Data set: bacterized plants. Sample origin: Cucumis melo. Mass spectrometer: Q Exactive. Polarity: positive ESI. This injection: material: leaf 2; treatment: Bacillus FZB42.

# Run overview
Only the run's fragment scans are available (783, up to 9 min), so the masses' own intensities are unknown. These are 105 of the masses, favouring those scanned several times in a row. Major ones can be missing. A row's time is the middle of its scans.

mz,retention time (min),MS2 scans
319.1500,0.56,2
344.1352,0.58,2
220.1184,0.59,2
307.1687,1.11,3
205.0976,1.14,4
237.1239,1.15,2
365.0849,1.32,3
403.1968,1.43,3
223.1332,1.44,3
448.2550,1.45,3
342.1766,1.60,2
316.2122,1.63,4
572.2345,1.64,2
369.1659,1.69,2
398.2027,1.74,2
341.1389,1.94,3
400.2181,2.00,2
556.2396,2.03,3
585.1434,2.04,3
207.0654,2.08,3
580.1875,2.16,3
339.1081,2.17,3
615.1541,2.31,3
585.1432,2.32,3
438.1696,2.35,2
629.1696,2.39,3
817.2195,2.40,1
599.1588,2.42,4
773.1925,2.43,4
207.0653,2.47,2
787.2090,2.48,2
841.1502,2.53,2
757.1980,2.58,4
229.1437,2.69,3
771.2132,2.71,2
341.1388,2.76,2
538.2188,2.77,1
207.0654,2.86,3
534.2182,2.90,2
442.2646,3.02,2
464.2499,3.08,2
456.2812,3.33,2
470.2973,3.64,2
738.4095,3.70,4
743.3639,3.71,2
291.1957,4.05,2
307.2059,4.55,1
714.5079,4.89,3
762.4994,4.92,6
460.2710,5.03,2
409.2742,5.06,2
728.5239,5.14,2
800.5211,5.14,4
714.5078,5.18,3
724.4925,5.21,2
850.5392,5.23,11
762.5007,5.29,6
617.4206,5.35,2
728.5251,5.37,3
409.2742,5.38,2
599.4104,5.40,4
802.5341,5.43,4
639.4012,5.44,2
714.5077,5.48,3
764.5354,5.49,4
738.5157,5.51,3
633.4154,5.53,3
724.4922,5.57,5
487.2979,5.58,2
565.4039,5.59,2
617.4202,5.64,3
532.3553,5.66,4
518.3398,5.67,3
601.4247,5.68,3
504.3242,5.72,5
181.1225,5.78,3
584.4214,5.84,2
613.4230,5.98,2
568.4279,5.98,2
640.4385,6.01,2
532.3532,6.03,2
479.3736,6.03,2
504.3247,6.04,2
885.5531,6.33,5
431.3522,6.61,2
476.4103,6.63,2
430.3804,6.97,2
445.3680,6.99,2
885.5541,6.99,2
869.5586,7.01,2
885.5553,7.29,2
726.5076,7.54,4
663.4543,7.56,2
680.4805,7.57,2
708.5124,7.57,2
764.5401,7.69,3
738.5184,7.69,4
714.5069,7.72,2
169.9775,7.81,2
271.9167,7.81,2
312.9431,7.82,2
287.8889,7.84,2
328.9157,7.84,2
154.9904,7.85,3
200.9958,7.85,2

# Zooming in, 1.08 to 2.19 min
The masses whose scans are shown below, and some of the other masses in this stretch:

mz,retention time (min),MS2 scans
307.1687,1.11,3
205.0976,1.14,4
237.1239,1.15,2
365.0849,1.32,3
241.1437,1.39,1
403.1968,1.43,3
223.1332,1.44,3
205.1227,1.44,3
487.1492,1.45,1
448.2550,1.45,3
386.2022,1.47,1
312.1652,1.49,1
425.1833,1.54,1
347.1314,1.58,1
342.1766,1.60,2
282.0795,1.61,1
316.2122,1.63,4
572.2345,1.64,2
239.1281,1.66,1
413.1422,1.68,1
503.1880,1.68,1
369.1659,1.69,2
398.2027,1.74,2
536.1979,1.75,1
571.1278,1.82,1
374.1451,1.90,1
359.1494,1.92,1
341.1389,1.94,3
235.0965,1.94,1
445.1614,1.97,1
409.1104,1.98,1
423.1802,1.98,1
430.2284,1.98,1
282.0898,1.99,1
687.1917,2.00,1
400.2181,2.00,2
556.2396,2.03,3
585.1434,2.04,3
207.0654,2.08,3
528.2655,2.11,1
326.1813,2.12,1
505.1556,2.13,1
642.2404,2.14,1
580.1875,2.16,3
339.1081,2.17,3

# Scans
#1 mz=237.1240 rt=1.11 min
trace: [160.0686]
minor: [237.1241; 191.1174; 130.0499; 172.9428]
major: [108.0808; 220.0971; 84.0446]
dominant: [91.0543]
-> Peaks explained: 220.0971 C12H14NO3+, 108.0808 C7H10N+, 91.0543 C7H7+. Ion C12H17N2O3+, likely [M+H]+ of C12H16N2O3; structure open. Likely class: Carboxylic acids and derivatives.
Candidates for C12H16N2O3 [M+H]+, with the chance of each:
  2-amino-5-(benzylamino)-5-oxopentanoic acid, NC(CCC(=O)NCc1ccccc1)C(=O)O (in silico) 0.22
  something else 0.78

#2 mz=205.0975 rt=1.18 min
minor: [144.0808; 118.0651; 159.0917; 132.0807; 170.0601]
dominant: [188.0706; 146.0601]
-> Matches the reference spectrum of Tryptophan. Formula C11H12N2O2, ion [M+H]+, structure NC(Cc1c[nH]c2ccccc12)C(=O)O. Could also be O=C(O)CNCc1c[nH]c2ccccc12.

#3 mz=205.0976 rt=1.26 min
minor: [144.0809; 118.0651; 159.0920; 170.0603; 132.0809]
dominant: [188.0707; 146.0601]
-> Assigned ions: 188.0707 C11H10NO2+, 146.0601 C9H8NO+, 144.0809 C10H10N+, 118.0651 C8H8N+. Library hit: Tryptophan; C11H12N2O2; [M+H]+; NC(Cc1c[nH]c2ccccc12)C(=O)O. Alternative with the same formula: O=C(O)CNCc1c[nH]c2ccccc12. (Organoheterocyclic compounds > Indoles and derivatives)

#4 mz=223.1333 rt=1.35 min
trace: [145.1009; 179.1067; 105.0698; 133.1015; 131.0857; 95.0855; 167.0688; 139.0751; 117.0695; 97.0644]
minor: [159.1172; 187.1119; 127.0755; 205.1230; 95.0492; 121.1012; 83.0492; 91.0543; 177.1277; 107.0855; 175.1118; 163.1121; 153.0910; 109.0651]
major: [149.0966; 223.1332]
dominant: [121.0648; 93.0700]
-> Ion formula C13H19O3+; adduct and structure open.

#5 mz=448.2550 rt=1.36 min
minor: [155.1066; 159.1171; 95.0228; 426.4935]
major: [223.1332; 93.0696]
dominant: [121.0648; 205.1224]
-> Peaks explained: 223.1332 C13H19O3+, 205.1224 C13H17O2+, 121.0648 C8H9O+, 93.0696 C7H9+. Best ion formula, uncertain: C21H38NO9+.

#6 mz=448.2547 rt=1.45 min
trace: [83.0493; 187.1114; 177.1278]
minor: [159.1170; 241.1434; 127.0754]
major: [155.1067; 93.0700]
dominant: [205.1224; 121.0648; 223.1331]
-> Best ion formula, uncertain: C21H38NO9+.

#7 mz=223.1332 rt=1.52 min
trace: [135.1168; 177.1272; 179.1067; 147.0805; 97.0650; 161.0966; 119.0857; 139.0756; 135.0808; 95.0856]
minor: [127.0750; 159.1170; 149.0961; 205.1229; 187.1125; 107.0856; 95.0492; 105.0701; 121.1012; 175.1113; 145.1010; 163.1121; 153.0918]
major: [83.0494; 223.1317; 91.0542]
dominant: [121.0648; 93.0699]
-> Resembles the [M+H-H2O]+ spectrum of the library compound (CC(=O)CCCCC(=O)CCCCC(=O)O, m/z 211.1329); the precursor differs by +C. That gives C13H19O3+. Treat the relationship as a lead only.

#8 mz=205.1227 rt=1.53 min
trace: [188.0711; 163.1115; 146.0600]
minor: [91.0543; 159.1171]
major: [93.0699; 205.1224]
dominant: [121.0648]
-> Ion formula C13H17O2+; adduct and structure open.

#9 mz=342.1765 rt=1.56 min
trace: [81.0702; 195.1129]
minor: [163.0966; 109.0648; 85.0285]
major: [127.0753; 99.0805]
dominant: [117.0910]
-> Assigned ions: 163.0966 C7H15O4+, 127.0753 C7H11O2+, 117.0910 C6H13O2+, 109.0648 C7H9O+, 99.0805 C6H11O+, 85.0285 C4H5O2+. Ion C13H28NO9+, likely [M+NH4]+ of C13H24O9; structure open.

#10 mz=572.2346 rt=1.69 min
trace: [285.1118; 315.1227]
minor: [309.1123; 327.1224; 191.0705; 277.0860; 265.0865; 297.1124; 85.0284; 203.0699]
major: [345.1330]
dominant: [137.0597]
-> Peaks explained: 345.1330 C19H21O6+, 137.0597 C8H9O2+. Ion C26H38NO13+, likely [M+NH4]+ of C26H34O13; structure open.
Candidates for C26H34O13 [M+NH4]+, with the chance of each:
  COc1cc(C2OCC(O)(Cc3ccc(OC4OC(CO)C(O)C(O)C4O)c(OC)c3)C2(O)CO)ccc1O 0.06
  COc1cc(CC2(O)COC(c3ccc(OC4OC(CO)C(O)C(O)C4O)c(OC)c3)C2(O)CO)ccc1O 0.04
  something else 0.90

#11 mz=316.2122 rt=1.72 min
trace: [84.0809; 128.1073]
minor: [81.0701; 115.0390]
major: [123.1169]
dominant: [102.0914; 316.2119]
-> Ion C16H30NO5+, likely [M+H]+ of C16H29NO5; structure open. Likely class: Fatty Acyls.
Candidates for C16H29NO5 [M+H]+, with the chance of each:
  COC(=O)CCC(=O)OCCN1C(C)(C)CC(O)CC1(C)C 0.11
  CC1(C)CC(OC(=O)CCCC(=O)O)CC(C)(C)N1CCO (in silico) 0.03
  COC(=O)CCC(=O)OC1CC(C)(C)N(CCO)C(C)(C)C1 (in silico) 0.03
  something else 0.83

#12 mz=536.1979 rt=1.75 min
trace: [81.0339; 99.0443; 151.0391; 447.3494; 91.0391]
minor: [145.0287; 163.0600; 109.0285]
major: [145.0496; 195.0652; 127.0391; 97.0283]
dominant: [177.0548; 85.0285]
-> Assigned ions: 177.0548 C10H9O3+, 85.0285 C4H5O2+. Ion C22H34NO14+, likely [M+NH4]+ of C22H30O14; structure open.
Candidates for C22H30O14 [M+NH4]+, with the chance of each:
  COc1cc(C=CC(=O)O)ccc1OC1OC(COC2OC(CO)C(O)C(O)C2O)C(O)C(O)C1O (in silico) 0.07
  COc1cc(C=CC(=O)O)ccc1OC1OC(CO)C(OC2OC(CO)C(O)C(O)C2O)C(O)C1O 0.04
  COc1cc(C=CC(=O)O)ccc1OC1OC(CO)C(O)C(O)C1OC1OC(CO)C(O)C(O)C1O (in silico) 0.03
  something else 0.86

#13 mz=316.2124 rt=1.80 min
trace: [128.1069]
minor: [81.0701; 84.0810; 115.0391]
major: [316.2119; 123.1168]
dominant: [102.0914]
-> Ion C16H30NO5+, likely [M+H]+ of C16H29NO5; structure open. Likely class: Fatty Acyls.
Candidates for C16H29NO5 [M+H]+, with the chance of each:
  COC(=O)CCC(=O)OCCN1C(C)(C)CC(O)CC1(C)C 0.11
  CC1(C)CC(OC(=O)CCCC(=O)O)CC(C)(C)N1CCO (in silico) 0.03
  COC(=O)CCC(=O)OC1CC(C)(C)N(CCO)C(C)(C)C1 (in silico) 0.03
  something else 0.83

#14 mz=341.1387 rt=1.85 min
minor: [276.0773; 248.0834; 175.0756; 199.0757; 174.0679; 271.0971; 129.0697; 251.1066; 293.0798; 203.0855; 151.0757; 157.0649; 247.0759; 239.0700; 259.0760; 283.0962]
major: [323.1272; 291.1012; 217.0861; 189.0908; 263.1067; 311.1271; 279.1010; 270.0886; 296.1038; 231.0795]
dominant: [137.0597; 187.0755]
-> Ion formula C20H21O5+; adduct and structure open.

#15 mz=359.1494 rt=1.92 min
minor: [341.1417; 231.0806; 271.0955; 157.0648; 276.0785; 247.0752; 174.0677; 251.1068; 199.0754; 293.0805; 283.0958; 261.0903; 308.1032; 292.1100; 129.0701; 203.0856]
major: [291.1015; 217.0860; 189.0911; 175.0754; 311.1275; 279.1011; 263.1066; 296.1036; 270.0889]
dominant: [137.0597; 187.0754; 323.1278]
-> Putatively pinoresinol (C20H22O6, [M+H]+): COc1cc(C2OCC3C(c4ccc(O)c(OC)c4)OCC23)ccc1O. Class: Lignans, neolignans and related compounds > Furanoid lignans.

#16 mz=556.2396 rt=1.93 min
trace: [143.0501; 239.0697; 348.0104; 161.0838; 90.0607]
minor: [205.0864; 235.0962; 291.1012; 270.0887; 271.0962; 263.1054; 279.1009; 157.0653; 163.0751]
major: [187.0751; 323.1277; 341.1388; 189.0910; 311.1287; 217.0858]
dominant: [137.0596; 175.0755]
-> Assigned product ions: 175.0755 C11H11O2+, 137.0596 C8H9O2+. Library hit: COc1cc(C(O)C2COC(c3ccc(OC4OC(CO)C(O)C(O)C4O)c(OC)c3)C2CO)ccc1O; C26H34O12; [M+NH4]+. Stereochemistry is not determined.

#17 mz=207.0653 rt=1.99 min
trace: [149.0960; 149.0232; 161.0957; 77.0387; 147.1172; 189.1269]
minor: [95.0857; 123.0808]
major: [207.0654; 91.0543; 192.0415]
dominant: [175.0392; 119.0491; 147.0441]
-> Ion formula C11H11O4+; adduct and structure open. Likely class: Cinnamic acids and derivatives.

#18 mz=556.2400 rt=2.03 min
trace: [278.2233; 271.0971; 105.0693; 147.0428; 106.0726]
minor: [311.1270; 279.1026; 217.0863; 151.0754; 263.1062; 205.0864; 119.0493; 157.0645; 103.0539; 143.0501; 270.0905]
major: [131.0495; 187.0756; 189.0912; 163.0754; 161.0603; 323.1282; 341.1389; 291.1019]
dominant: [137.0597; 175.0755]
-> Assigned product ions: 187.0756 C12H11O2+, 175.0755 C11H11O2+, 137.0597 C8H9O2+. C26H34O12, [M+NH4]+: COc1cc(C(O)C2COC(c3ccc(OC4OC(CO)C(O)C(O)C4O)c(OC)c3)C2CO)ccc1O or an isomer (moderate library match). Ambiguous: olivil 4-O-glucopyranoside (COc1cc(CC2(O)COC(c3ccc(OC4OC(CO)C(O)C(O)C4O)c(OC)c3)C2CO)ccc1O) fits too.

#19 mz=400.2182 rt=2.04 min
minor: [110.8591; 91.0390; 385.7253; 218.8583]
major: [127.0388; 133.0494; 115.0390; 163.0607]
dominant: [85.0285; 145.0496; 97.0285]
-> Peaks explained: 145.0496 C6H9O4+, 97.0285 C5H5O2+, 85.0285 C4H5O2+. Ion C16H34NO10+, likely [M+NH4]+ of C16H30O10; structure open. Likely class: Fatty Acyls.
Candidates for C16H30O10 [M+NH4]+, with the chance of each:
  CC(C)CCOC1OC(COC2OCC(O)C(O)C2O)C(O)C(O)C1O 0.13
  CCCCCOC1OC(COC2OCC(O)C(O)C2O)C(O)C(O)C1O (in silico) 0.07
  something else 0.80

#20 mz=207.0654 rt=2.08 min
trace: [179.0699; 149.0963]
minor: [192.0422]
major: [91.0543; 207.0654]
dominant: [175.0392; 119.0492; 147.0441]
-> Peaks explained: 175.0392 C10H7O3+, 147.0441 C9H7O2+, 119.0492 C8H7O+, 91.0543 C7H7+. Ion formula C11H11O4+; adduct and structure open.

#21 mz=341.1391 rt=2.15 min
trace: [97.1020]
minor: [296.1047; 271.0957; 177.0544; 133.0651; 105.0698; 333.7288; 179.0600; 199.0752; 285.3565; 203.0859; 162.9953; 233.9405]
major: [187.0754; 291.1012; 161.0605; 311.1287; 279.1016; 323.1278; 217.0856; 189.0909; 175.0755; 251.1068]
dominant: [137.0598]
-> This mass peaks at the same time as that of scan 15, and the two masses fit one molecule, C20H22O6, as [M+H]+ there and [M+H-H2O]+ here. That would make the ion C20H21O5+.

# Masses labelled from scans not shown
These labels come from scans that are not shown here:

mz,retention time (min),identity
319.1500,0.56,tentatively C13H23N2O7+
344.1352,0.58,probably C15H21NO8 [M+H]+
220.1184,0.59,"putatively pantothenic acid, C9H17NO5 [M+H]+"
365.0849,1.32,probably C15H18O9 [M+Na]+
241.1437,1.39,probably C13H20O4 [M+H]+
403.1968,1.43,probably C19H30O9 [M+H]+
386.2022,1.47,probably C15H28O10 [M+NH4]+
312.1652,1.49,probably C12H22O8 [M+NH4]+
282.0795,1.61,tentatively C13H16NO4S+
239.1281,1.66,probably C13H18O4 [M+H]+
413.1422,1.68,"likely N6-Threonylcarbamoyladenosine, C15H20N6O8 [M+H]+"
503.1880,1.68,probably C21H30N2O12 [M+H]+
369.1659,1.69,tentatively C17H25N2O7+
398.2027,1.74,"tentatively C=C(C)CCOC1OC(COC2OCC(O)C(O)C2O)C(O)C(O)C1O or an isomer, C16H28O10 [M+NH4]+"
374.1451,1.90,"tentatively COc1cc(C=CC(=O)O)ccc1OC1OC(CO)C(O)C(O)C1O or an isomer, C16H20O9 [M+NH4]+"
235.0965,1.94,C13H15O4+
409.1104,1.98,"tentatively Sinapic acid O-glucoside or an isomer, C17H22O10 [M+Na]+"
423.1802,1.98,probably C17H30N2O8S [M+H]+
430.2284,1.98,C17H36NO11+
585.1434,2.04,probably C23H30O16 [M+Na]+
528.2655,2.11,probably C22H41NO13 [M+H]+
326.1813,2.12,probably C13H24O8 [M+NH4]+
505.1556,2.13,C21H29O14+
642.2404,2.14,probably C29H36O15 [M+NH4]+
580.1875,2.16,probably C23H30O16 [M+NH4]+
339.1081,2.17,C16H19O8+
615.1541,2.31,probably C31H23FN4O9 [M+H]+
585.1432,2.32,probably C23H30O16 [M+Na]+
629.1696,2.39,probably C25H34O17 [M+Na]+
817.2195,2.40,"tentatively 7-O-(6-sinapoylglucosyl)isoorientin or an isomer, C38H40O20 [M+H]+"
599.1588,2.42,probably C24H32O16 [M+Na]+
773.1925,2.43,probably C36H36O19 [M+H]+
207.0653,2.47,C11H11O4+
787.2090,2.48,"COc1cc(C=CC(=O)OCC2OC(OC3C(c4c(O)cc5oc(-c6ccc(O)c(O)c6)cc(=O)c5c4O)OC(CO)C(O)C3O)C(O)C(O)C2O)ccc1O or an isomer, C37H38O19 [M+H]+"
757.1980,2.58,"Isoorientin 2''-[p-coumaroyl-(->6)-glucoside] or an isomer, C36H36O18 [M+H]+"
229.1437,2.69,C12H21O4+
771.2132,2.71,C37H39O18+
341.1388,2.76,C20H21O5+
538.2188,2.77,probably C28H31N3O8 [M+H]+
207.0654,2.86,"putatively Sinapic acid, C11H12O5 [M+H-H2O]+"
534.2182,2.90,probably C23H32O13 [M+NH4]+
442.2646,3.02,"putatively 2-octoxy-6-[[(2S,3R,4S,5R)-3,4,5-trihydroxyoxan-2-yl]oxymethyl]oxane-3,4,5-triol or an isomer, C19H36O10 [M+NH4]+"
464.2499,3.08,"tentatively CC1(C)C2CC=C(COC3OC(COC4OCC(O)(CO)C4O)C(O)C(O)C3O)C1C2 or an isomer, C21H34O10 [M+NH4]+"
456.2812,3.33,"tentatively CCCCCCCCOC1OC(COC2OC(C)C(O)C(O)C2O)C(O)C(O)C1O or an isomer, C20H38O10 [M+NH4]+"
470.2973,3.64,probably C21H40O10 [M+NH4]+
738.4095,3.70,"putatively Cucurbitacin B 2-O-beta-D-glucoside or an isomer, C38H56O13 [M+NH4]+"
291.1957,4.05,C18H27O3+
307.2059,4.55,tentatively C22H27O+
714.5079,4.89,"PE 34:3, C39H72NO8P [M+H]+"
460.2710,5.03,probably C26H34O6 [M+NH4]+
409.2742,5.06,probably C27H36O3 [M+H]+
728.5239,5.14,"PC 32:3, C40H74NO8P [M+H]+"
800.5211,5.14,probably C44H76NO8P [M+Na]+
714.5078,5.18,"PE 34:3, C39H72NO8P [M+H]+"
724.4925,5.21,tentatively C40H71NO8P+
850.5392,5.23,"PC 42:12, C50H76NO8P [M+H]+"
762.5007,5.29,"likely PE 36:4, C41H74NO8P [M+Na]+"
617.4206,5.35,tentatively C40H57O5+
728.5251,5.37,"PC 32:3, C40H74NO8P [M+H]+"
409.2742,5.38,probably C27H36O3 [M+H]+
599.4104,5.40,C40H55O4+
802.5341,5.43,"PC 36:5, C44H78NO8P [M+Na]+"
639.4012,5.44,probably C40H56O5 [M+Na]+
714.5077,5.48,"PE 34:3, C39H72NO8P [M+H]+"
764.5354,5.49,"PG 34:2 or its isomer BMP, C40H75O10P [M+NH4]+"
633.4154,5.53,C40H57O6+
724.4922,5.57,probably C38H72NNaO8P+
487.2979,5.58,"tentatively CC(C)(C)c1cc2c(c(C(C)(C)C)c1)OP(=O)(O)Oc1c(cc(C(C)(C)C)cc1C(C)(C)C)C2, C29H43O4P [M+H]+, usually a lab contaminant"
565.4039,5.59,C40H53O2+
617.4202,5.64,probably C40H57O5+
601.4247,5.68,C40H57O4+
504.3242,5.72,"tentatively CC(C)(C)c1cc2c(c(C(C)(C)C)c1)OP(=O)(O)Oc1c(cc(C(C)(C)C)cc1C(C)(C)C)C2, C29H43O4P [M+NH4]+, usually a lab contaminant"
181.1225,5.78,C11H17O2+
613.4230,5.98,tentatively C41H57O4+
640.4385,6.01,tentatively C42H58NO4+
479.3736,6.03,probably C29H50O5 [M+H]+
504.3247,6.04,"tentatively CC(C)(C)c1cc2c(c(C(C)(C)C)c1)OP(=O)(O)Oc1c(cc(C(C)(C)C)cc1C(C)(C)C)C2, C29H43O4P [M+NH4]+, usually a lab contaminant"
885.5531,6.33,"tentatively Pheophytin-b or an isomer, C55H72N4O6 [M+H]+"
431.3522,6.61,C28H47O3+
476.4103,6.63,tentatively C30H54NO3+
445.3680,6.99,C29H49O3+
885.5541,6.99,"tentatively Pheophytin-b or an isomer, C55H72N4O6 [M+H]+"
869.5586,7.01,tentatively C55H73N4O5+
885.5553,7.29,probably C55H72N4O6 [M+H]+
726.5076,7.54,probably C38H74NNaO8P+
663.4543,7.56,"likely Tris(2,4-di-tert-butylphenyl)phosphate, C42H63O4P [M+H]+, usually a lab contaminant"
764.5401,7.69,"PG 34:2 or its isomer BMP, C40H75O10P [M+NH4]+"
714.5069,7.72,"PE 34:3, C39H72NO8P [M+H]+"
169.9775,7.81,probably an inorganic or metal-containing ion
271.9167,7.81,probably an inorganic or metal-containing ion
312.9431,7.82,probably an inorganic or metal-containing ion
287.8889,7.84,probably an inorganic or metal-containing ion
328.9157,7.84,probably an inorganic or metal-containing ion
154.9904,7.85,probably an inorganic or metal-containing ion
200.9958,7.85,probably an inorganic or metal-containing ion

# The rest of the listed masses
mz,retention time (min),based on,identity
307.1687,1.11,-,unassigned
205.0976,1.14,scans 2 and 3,"putatively Tryptophan or an isomer, C11H12N2O2 [M+H]+"
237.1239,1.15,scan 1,probably C12H16N2O3 [M+H]+
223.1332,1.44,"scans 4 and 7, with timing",probably [M+H-H2O]+ of the molecule that gives 241.1437 (C13H20O4)
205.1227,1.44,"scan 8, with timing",probably [M+H-2H2O]+ of the molecule that gives 241.1437 (C13H20O4)
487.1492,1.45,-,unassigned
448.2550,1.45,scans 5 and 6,tentatively C21H38NO9+
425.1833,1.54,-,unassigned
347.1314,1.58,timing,probably [M+Na]+ of the molecule that gives 342.1766 (C13H24O9)
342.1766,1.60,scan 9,probably C13H24O9 [M+NH4]+
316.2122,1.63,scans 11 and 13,probably C16H29NO5 [M+H]+
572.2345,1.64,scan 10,probably C26H34O13 [M+NH4]+
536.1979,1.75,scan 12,probably C22H30O14 [M+NH4]+
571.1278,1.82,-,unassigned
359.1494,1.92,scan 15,"putatively pinoresinol, C20H22O6 [M+H]+"
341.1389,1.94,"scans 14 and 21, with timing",probably [M+H-H2O]+ of the molecule that gives 359.1494 (putatively pinoresinol)
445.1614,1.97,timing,probably [M+Na]+ of the molecule that gives 423.1802 (C17H30N2O8S)
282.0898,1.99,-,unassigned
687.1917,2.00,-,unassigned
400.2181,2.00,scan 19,probably C16H30O10 [M+NH4]+
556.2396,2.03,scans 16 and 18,"putatively COc1cc(C(O)C2COC(c3ccc(OC4OC(CO)C(O)C(O)C4O)c(OC)c3)C2CO)ccc1O or an isomer, C26H34O12 [M+NH4]+"
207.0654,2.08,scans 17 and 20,C11H11O4+
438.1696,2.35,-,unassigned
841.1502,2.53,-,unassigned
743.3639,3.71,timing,probably [M+Na]+ of the molecule that gives 738.4095 (putatively Cucurbitacin B 2-O-beta-D-glucoside or an isomer)
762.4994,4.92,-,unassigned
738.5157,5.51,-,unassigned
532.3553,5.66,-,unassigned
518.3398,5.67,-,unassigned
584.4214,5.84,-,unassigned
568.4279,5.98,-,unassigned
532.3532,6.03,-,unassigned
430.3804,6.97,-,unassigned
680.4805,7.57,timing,"probably [M+NH4]+ of the molecule that gives 663.4543 (likely Tris(2,4-di-tert-butylphenyl)phosphate), usually a lab contaminant"
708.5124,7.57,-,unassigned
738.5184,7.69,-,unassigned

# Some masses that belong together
- At 1.39 min, 3 masses probably come from one molecule, C13H20O4: 241.1437 [M+H]+, 223.1332 [M+H-H2O]+ and 205.1227 [M+H-2H2O]+.
- At 1.60 min, 2 masses probably come from one molecule, C13H24O9: 342.1766 [M+NH4]+ and 347.1314 [M+Na]+.
- At 1.92 min, 2 masses probably come from one molecule, putatively pinoresinol (C20H22O6): 359.1494 [M+H]+ and 341.1389 [M+H-H2O]+.
- At 1.98 min, 2 masses probably come from one molecule, C17H30N2O8S: 423.1802 [M+H]+ and 445.1614 [M+Na]+.
- At 3.70 min, 2 masses probably come from one molecule, putatively Cucurbitacin B 2-O-beta-D-glucoside or an isomer (C38H56O13): 738.4095 [M+NH4]+ and 743.3639 [M+Na]+.
- At 7.56 min, 2 masses probably come from one molecule, likely Tris(2,4-di-tert-butylphenyl)phosphate (C42H63O4P), usually a lab contaminant: 663.4543 [M+H]+ and 680.4805 [M+NH4]+.